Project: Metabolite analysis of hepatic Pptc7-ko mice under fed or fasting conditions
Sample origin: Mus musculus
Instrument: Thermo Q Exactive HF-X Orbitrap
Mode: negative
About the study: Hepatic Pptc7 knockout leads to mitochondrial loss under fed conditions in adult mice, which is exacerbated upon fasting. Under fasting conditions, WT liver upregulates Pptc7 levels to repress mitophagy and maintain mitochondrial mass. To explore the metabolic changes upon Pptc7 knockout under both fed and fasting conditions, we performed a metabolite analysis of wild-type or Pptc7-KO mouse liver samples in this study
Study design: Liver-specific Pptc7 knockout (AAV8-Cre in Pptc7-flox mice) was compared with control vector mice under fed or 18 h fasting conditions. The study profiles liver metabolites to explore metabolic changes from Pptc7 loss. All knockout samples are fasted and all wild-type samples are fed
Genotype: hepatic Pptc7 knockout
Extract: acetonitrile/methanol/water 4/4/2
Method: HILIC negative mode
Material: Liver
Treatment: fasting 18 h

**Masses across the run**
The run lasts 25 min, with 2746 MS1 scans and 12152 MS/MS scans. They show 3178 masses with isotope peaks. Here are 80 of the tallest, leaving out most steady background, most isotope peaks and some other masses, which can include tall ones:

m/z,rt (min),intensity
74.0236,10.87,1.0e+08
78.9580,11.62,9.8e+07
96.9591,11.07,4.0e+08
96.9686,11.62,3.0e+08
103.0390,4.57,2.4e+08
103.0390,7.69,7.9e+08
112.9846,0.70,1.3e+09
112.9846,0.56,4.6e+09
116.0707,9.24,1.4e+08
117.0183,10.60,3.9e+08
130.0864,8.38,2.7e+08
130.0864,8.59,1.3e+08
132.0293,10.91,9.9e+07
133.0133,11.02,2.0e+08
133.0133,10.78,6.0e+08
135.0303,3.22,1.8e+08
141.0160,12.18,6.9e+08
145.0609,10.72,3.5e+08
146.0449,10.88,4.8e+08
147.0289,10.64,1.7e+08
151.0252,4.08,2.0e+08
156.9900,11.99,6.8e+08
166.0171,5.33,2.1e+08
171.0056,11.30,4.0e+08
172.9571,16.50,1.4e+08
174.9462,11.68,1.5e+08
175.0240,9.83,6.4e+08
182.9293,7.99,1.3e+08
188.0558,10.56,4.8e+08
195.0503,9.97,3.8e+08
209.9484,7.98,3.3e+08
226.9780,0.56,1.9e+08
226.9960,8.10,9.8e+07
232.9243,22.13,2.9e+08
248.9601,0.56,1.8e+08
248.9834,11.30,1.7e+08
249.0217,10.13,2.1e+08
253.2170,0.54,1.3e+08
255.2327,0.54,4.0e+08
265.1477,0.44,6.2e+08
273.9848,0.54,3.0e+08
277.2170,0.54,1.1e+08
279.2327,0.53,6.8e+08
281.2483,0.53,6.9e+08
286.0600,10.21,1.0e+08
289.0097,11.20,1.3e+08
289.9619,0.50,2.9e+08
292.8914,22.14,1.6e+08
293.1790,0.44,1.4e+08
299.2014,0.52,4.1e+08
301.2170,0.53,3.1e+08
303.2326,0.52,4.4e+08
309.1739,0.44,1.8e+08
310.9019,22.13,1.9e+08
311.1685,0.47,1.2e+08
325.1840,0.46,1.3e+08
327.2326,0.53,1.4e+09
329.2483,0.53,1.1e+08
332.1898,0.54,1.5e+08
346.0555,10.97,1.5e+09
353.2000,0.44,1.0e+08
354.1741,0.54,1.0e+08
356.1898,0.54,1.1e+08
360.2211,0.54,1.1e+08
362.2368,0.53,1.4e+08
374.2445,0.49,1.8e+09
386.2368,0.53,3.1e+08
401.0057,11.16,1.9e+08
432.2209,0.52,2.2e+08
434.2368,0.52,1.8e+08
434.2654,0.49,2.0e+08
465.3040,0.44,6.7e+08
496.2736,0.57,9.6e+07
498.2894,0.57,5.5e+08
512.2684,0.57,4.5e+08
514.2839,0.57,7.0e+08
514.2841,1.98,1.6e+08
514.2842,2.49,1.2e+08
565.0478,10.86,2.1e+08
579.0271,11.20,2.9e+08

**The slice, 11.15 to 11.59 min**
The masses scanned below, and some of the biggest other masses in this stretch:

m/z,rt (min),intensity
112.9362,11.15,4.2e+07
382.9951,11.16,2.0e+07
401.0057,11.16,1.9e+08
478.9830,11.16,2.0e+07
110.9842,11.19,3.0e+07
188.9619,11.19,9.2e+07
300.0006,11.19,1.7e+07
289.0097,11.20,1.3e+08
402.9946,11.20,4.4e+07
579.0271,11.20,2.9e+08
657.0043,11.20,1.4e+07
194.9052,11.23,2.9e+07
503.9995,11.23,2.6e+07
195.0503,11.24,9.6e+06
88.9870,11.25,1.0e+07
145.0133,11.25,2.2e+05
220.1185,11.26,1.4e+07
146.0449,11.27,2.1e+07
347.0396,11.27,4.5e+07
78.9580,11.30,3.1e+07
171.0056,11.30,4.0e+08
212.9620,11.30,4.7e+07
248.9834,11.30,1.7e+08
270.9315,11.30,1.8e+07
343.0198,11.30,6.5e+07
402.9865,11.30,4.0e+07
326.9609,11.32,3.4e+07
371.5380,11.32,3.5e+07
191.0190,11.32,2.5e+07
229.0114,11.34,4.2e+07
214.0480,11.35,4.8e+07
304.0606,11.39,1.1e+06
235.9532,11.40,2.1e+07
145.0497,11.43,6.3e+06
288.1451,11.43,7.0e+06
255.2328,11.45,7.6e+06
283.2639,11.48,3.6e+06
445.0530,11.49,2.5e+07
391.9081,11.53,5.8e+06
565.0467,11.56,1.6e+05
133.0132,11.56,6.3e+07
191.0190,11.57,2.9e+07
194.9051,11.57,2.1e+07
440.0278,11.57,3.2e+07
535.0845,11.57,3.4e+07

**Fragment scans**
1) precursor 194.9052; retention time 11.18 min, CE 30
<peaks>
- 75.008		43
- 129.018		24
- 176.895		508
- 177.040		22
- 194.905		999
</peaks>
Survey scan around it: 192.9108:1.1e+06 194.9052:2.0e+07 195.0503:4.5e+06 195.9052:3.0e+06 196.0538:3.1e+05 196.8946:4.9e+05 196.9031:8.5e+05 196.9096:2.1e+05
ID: Reads as inorganic or metal-containing ion.

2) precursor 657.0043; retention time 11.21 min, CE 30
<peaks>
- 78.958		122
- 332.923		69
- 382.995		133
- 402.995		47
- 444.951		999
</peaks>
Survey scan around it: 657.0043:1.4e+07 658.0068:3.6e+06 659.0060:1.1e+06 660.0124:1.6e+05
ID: Reads as inorganic or metal-containing ion.

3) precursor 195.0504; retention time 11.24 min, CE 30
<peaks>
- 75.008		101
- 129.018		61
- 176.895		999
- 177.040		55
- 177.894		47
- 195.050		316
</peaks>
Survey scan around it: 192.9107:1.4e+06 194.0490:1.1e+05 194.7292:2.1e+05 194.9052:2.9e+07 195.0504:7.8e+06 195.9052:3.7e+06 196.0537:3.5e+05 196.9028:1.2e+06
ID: Tentative composition C6H11O7-. The spectrum may be mixed.

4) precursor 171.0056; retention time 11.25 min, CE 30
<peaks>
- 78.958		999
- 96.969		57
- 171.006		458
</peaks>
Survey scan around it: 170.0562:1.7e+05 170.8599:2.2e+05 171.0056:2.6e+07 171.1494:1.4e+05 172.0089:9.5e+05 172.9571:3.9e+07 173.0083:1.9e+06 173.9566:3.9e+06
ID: [M-H]- of C3H9O6P, probably Glycerol 3-phosphate, O=P(O)(O)OCC(O)CO. Class: Glycerophospholipids.
Fragment ions:
- m/z 78.958 O3P- metaphosphate
- m/z 96.969 H2O4P- dihydrogen phosphate
- m/z 171.006 C3H8O6P- precursor
Ranked candidates for C3H9O6P [M-H]-:
- Glycerol 3-phosphate, O=P(O)(O)OCC(O)CO 0.74
- Glycerol 2-phosphate, O=P(O)(O)OC(CO)CO 0.06
- something else 0.20

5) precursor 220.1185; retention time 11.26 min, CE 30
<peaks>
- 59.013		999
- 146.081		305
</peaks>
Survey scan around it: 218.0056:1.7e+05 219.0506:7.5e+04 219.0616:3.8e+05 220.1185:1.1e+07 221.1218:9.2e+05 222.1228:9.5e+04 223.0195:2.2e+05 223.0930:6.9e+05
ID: Tentative composition C9H18NO5-.
Fragment ions:
- m/z 59.013 C2H3O2-
- m/z 146.081 C6H12NO3- loss of C3H6O2

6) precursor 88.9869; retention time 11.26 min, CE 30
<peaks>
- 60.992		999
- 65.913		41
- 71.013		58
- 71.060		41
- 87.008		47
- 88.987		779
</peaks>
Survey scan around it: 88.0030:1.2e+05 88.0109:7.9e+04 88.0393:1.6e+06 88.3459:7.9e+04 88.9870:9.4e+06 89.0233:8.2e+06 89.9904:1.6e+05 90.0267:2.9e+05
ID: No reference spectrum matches. No formula scored well. Losses from the precursor: CO to 60.992.

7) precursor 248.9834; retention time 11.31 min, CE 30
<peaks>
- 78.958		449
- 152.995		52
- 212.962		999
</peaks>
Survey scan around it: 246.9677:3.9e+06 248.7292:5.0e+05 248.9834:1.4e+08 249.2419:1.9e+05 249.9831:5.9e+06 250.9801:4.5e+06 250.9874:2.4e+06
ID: Reads as inorganic or metal-containing ion.

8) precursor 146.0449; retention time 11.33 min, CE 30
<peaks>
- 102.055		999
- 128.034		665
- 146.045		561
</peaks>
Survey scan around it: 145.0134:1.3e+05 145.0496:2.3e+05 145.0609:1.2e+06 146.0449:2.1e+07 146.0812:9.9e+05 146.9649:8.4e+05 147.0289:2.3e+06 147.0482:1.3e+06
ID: [M-H]- of C5H9NO4, probably glutamic acid, NC(CCC(=O)O)C(=O)O. Class: Carboxylic acids and derivatives.
Fragment ions:
- m/z 102.055 C4H8NO2- loss of CO2
- m/z 128.034 C5H6NO3- loss of H2O
- m/z 146.045 C5H8NO4- precursor
Ranked candidates for C5H9NO4 [M-H]-:
- glutamic acid, NC(CCC(=O)O)C(=O)O 0.87
- something else 0.13

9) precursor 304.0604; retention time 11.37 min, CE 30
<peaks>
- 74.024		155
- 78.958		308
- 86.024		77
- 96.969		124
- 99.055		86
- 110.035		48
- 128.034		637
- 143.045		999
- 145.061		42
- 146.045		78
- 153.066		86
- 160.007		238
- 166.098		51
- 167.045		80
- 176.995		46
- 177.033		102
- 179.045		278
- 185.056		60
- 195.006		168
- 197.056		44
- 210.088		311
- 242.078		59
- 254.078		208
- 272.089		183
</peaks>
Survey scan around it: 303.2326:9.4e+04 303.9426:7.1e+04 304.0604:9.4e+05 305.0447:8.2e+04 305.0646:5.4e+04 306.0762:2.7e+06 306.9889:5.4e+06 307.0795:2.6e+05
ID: Tentative composition C10H14N3O6S-.
Fragment ions:
- m/z 74.024 C2H4NO2-
- m/z 86.024 C3H4NO2-
- m/z 99.055 C4H7N2O-
- m/z 110.035 C4H4N3O-
- m/z 128.034 C5H6NO3-
- m/z 143.045 C5H7N2O3-
- m/z 145.061 C5H9N2O3-
- m/z 146.045 C5H8NO4-
- m/z 153.066 C7H9N2O2-
- m/z 160.007 C5H6NO3S-
- m/z 166.098 C8H12N3O-
- m/z 167.045 C7H7N2O3-
- m/z 177.033 C5H9N2O3S-
- m/z 179.045 C8H7N2O3-
- m/z 185.056 C7H9N2O4-
- m/z 195.006 C4H7N2O5S-
- m/z 197.056 C8H9N2O4-
- m/z 210.088 C9H12N3O3- loss of CH2O3S
- m/z 254.078 C10H12N3O5- loss of H2OS

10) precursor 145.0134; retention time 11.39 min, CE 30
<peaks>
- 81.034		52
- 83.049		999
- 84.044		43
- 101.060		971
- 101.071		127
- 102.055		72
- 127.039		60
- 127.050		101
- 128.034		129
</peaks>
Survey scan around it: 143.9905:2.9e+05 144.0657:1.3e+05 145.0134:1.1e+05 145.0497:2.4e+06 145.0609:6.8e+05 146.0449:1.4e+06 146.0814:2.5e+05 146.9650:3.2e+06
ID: The ion is C5H5O5-. Much of the strong signal is not assigned to this ion. The spectrum may be mixed.

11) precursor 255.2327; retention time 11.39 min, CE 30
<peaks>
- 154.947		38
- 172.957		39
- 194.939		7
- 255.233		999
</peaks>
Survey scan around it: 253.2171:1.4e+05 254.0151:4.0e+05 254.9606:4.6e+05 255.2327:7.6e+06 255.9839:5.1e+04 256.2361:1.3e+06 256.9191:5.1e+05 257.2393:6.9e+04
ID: Tentative composition C16H31O2-.

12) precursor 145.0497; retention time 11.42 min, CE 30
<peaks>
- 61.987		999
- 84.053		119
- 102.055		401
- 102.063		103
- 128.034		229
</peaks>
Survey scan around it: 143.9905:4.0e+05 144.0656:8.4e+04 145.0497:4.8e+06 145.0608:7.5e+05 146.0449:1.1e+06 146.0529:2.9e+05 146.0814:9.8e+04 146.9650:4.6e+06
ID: The ion is C6H9O4-. A better scan would help confirm this. Much of the strong signal is not assigned to this ion.

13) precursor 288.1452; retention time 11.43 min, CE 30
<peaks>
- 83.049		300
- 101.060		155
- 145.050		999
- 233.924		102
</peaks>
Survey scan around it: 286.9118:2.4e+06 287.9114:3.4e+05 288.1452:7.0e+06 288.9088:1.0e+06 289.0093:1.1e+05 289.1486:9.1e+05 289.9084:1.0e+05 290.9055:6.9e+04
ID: A weak lead: CAR 6:1;O2, C13H23NO6, [M-H]-.
Fragment ions:
- m/z 83.049 C5H7O-
- m/z 101.060 C5H9O2-
- m/z 145.050 C6H9O4-

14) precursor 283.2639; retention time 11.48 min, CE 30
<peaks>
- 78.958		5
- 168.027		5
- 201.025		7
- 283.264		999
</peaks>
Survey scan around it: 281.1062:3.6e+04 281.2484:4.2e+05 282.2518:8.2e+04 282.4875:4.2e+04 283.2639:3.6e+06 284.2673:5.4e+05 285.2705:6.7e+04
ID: The ion is C18H35O2-.

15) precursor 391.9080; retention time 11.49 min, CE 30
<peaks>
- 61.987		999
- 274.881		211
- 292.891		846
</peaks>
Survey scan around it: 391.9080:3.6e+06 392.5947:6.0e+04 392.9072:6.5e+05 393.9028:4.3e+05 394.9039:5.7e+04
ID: Reads as inorganic or metal-containing ion.

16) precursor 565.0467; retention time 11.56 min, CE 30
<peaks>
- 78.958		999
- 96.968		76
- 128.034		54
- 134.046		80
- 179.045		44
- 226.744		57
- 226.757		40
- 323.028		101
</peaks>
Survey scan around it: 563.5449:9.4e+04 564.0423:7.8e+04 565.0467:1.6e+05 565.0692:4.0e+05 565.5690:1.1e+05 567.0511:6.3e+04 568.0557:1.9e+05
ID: Tentatively Uridine diphosphate glucose, O=c1nc(O)ccn1C1OC(COP(=O)(O)OP(=O)(O)OC2OC(CO)C(O)C(O)C2O)C(O)C1O or a related isomer (C15H24N2O17P2, [M-H]-). Class: Pyrimidine nucleotides. The spectrum may be mixed.
Fragment ions:
- m/z 78.958 O3P-
- m/z 96.968 H2O4P-
- m/z 128.034 C5H6NO3-
- m/z 179.045 C8H7N2O3-
- m/z 323.028 C7H17O10P2-

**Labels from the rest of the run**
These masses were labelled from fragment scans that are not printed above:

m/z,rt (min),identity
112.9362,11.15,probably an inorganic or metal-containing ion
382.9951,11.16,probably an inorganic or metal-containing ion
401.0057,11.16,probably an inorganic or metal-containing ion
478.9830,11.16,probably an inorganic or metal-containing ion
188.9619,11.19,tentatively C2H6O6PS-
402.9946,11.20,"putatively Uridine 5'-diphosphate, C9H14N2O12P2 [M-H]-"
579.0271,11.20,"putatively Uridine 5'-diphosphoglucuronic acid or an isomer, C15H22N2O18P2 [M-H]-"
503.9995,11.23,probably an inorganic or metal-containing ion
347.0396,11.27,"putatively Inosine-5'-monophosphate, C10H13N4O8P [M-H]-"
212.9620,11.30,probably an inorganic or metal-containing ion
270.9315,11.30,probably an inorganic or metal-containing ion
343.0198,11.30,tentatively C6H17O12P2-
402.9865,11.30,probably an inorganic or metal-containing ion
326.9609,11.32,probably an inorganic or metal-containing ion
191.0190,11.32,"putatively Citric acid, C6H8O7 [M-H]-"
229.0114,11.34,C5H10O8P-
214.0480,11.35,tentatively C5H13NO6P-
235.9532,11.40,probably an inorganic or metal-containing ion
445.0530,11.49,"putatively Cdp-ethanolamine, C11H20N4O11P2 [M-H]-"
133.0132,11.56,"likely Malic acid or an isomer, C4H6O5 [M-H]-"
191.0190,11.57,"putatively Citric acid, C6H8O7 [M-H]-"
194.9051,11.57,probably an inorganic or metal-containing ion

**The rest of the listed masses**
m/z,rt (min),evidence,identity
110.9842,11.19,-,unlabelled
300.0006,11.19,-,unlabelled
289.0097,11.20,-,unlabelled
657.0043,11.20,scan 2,probably an inorganic or metal-containing ion
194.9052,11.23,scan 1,probably an inorganic or metal-containing ion
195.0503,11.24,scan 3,tentatively C6H11O7- (the spectrum may be mixed)
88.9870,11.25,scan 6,unlabelled
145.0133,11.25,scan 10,probably C5H5O5- (the spectrum may be mixed)
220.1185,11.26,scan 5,tentatively C9H18NO5-
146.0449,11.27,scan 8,"likely glutamic acid, C5H9NO4 [M-H]-"
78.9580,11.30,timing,probably an in-source fragment of the molecule that gives 171.0056 (likely Glycerol 3-phosphate)
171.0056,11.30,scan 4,"likely Glycerol 3-phosphate, C3H9O6P [M-H]-"
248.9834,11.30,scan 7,probably an inorganic or metal-containing ion
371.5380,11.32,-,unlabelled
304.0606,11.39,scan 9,tentatively C10H14N3O6S-
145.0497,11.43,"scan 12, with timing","C6H9O4-, probably an in-source fragment of the molecule that gives 288.1451 (tentatively CAR 6:1;O2)"
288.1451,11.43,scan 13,"tentatively CAR 6:1;O2, C13H23NO6 [M-H]-"
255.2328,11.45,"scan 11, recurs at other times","tentatively C16H31O2- (perhaps background, or a peak's tail)"
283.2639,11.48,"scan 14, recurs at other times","probably C18H35O2- (perhaps background, or a peak's tail)"
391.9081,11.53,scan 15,probably an inorganic or metal-containing ion
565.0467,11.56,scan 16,"tentatively Uridine diphosphate glucose or an isomer, C15H24N2O17P2 [M-H]- (the spectrum may be mixed)"
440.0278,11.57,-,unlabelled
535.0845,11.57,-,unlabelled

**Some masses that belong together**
- At 11.30 min, 2 masses probably come from one molecule, likely Glycerol 3-phosphate (C3H9O6P): 171.0056 [M-H]- and 78.9580 fragment.
- At 11.43 min, 2 masses probably come from one molecule, tentatively CAR 6:1;O2 (C13H23NO6): 288.1451 [M-H]- and 145.0497 fragment.